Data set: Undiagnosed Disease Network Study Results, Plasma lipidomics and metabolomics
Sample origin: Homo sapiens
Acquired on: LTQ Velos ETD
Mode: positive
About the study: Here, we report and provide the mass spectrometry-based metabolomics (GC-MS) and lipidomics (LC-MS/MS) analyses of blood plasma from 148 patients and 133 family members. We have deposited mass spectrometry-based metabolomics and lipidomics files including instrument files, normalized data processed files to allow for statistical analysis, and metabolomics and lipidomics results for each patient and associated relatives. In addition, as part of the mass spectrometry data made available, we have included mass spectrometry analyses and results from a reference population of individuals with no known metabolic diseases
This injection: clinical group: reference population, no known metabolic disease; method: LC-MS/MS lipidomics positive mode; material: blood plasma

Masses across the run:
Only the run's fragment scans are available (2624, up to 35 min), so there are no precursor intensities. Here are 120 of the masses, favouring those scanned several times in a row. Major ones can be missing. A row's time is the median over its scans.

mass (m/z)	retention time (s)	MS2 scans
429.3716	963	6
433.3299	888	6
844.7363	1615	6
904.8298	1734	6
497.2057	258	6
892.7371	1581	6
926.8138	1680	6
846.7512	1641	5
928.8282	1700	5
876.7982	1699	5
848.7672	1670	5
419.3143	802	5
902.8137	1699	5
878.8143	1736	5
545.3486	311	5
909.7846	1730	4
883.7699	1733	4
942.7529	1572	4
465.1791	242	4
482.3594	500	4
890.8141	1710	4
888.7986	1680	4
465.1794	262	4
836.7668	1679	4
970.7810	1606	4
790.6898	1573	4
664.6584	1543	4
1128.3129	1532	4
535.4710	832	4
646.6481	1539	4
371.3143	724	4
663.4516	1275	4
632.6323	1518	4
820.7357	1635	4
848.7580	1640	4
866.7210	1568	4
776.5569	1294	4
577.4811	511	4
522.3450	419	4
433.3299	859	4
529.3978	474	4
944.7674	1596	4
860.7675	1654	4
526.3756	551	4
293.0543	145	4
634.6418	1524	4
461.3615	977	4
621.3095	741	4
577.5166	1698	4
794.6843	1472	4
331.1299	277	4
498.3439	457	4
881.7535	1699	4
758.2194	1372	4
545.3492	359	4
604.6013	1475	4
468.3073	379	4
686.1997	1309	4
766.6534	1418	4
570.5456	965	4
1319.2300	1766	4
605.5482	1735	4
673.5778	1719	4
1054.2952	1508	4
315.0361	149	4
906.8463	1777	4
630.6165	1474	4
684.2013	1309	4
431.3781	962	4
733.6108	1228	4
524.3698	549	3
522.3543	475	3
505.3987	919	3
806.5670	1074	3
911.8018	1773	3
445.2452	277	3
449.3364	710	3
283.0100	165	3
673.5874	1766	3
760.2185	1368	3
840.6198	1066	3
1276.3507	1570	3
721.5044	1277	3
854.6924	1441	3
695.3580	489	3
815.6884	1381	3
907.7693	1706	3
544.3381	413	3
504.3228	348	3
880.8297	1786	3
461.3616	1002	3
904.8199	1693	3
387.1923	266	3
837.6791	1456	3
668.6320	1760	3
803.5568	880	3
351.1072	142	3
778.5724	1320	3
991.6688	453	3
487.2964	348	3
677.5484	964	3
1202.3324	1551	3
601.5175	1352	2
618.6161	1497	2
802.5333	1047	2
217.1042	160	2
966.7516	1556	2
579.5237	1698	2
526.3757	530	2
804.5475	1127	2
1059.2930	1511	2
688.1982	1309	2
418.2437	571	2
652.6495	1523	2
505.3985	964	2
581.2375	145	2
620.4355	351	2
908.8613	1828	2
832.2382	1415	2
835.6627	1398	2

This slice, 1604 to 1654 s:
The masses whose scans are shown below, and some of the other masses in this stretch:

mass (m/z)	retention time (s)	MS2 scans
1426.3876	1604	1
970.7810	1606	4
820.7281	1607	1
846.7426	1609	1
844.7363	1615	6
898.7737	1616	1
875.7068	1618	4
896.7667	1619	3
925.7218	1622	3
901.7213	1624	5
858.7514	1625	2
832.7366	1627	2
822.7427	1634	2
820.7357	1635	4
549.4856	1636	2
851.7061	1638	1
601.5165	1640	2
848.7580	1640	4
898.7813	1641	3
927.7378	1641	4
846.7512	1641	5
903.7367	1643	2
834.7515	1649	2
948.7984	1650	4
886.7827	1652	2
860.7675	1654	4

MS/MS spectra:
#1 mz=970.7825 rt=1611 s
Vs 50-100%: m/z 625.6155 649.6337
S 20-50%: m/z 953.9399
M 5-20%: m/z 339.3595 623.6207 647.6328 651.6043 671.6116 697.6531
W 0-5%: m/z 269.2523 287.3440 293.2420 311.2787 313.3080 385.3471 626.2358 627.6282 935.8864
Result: Ion formula probably C63H104NO6+.
Assigned peaks: 671.6116 C48H79O+; 651.6043 C45H79O2+; 647.6328 C43H83O3+; 627.6282 C40H83O4+; 625.6155 C43H79NO+•; 339.3595 C23H47O+

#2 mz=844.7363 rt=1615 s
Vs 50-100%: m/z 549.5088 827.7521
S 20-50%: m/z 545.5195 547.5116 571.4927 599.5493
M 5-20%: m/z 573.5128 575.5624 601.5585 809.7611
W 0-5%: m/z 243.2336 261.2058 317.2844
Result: Ion formula C53H98NO6+; adduct and structure open.

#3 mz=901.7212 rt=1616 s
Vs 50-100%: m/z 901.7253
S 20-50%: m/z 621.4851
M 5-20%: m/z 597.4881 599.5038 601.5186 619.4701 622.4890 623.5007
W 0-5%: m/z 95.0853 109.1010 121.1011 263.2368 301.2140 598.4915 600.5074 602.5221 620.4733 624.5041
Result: Likely formula C57H98O6 ([M+Na]+, ion C57H98NaO6+).
Assigned peaks: 901.7253 C57H98NaO6+ (precursor); 599.5038 C39H67O4+; 597.4881 C39H65O4+; 263.2368 C18H31O+; 121.1011 C9H13+; 109.1010 C8H13+; 95.0853 C7H11+

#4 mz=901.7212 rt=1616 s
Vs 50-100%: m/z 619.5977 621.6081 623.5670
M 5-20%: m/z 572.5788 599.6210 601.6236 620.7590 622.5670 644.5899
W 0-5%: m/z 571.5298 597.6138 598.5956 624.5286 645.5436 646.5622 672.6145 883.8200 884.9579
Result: Ion formula C57H98NaO6+; adduct and structure open. This scan alone may not settle the call.

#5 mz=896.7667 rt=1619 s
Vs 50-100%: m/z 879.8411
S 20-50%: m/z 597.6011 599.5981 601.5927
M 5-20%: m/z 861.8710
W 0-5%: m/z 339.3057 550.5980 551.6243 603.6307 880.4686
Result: Ion formula probably C57H102NO6+. Much of the strong signal is not assigned to this ion.

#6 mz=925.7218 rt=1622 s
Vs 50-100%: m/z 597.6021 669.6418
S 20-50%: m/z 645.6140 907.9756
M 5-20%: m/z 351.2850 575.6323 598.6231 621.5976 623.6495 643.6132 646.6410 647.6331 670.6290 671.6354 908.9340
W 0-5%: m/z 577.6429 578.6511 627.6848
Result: Ion formula C59H98NaO6+; adduct and structure open. This scan alone may not settle the call.

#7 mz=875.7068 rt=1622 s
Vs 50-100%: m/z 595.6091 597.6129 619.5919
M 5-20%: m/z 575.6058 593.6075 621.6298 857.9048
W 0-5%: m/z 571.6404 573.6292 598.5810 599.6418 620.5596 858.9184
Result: Ion formula C55H96NaO6+; adduct and structure open. This scan alone may not settle the call.

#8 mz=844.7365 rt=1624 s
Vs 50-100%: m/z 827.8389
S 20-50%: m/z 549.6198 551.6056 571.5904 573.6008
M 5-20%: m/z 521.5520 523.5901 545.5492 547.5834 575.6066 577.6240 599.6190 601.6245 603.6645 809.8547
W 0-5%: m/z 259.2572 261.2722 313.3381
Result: Ion formula C53H98NO6+; adduct and structure open. This scan alone may not settle the call.

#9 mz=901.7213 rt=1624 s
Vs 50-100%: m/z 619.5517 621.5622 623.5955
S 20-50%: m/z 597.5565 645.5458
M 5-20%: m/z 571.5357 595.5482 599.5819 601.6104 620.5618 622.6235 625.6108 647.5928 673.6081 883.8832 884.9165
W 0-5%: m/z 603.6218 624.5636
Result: Likely formula C57H98O6 ([M+Na]+, ion C57H98NaO6+). This scan alone may not settle the call.
Assigned peaks: 645.5458 C41H73O5+; 625.6108 C40H81O4+; 623.5955 C40H79O4+; 621.5622 C43H73O2+

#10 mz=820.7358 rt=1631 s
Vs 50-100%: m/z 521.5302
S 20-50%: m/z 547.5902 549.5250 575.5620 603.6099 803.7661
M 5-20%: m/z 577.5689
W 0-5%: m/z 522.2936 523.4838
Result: Ion formula C51H98NO6+; adduct and structure open. Class: Glycerolipids. This scan alone may not settle the call.
Assigned peaks: 549.5250 C36H69O3+; 521.5302 C35H69O2+

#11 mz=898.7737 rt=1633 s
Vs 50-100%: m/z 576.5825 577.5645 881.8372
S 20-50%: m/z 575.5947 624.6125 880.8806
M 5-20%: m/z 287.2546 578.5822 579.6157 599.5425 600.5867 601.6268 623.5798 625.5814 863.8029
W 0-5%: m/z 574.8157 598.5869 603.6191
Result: Ion formula probably C57H102NO6+. The selected precursor is its M+2 isotope peak.

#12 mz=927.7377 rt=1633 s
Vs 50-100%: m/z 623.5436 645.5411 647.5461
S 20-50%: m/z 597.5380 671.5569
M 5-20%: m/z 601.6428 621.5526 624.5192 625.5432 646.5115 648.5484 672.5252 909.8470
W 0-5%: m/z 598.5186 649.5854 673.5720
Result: Ion formula C59H100NaO6+; adduct and structure open. This scan alone may not settle the call.

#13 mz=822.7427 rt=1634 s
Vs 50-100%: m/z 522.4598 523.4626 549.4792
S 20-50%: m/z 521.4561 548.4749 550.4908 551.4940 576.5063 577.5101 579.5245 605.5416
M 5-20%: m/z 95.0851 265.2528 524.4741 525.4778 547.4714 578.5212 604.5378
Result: Ion formula probably C51H98NO6+. The selected precursor is its M+2 isotope peak.

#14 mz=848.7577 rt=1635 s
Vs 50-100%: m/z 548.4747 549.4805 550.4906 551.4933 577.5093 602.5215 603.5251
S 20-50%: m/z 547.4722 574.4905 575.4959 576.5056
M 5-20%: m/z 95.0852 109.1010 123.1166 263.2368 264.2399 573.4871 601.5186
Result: Ion formula C53H100NO6+; adduct and structure open. The selected precursor is its M+2 isotope peak.

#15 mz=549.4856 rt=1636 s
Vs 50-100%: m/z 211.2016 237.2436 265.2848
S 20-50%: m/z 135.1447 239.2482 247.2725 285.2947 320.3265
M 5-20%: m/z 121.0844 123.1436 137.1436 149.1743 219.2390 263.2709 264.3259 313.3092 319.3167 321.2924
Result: Ion formula C35H65O4+; adduct and structure open. This scan alone may not settle the call.

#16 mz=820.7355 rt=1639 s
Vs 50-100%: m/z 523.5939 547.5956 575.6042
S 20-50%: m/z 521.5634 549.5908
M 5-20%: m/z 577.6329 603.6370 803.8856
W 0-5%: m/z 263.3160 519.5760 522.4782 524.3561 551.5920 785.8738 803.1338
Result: Ion formula C51H98NO6+; adduct and structure open. This scan alone may not settle the call.

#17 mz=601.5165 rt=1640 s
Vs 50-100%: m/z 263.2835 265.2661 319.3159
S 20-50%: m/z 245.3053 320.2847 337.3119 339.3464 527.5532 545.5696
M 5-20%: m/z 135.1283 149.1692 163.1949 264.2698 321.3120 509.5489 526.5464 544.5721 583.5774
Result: Ion formula probably C39H69O4+. This scan alone may not settle the call.

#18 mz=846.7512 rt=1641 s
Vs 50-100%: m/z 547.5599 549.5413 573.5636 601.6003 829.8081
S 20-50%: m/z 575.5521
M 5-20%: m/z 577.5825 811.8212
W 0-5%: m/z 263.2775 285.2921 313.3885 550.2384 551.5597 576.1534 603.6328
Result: Ion formula probably C53H100NO6+. This scan alone may not settle the call.

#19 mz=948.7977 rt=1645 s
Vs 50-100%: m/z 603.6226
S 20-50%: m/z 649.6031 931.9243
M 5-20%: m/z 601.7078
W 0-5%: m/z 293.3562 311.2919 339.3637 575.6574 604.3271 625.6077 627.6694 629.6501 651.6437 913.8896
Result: Ion formula probably C61H106NO6+. This scan alone may not settle the call.

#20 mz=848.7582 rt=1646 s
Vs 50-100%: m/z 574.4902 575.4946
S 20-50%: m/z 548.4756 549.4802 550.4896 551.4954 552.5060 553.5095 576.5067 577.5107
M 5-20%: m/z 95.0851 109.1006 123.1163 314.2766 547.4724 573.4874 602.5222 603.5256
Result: Ion formula C53H100NO6+; adduct and structure open. The selected precursor is its M+2 isotope peak.

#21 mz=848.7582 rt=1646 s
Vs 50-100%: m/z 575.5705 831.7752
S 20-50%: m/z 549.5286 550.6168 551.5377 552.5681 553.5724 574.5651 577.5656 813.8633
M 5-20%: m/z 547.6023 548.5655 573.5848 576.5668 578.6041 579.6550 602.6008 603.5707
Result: Ion formula probably C53H100NO6+. The selected precursor is its M+2 isotope peak.

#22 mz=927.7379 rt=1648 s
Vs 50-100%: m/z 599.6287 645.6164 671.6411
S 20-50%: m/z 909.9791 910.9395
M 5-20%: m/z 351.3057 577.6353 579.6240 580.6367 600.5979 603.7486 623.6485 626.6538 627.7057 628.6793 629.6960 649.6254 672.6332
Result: Ion formula C59H100NaO6+; adduct and structure open. This scan alone may not settle the call.

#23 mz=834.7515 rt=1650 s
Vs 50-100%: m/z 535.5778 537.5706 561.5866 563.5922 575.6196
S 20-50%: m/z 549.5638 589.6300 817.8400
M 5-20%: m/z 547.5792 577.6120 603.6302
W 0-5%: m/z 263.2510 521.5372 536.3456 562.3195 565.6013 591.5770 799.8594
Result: Ion formula probably C52H100NO6+.

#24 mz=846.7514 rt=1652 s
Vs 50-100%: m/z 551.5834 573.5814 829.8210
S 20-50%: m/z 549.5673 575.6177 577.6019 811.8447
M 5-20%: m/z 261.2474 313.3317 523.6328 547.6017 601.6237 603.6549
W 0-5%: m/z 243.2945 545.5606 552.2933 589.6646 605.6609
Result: Ion formula probably C53H100NO6+. This scan alone may not settle the call.

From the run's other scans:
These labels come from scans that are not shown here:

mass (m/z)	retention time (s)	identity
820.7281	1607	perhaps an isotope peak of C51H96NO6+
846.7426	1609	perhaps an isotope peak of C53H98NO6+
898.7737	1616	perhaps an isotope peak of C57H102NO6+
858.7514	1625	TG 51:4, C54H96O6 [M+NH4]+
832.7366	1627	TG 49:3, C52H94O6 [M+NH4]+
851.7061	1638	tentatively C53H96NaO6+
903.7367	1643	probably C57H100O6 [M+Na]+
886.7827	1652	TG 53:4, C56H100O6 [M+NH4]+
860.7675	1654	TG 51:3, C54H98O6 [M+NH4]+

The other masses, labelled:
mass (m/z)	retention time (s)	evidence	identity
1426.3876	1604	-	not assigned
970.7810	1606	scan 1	tentatively C63H104NO6+
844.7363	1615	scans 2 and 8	probably C53H98NO6+
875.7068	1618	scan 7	probably C55H96NaO6+
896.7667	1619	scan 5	tentatively C57H102NO6+ (the spectrum may be mixed)
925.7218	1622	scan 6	probably C59H98NaO6+
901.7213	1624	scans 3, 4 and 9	probably C57H98O6 [M+Na]+
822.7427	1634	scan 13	perhaps an isotope peak of C51H98NO6+
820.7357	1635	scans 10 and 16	probably C51H98NO6+
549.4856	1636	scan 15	probably C35H65O4+
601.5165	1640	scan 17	tentatively C39H69O4+
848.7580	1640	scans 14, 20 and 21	perhaps an isotope peak of C53H100NO6+
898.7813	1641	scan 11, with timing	probably [M+NH4]+ of the molecule that gives 903.7367 (C57H100O6)
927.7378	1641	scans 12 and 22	probably C59H100NaO6+
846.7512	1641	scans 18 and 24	tentatively C53H100NO6+
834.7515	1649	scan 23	tentatively C52H100NO6+
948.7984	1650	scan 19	tentatively C61H106NO6+

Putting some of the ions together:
- At 1643 s, 2 masses probably come from one molecule, C57H100O6: 903.7367 [M+Na]+ and 898.7813 [M+NH4]+.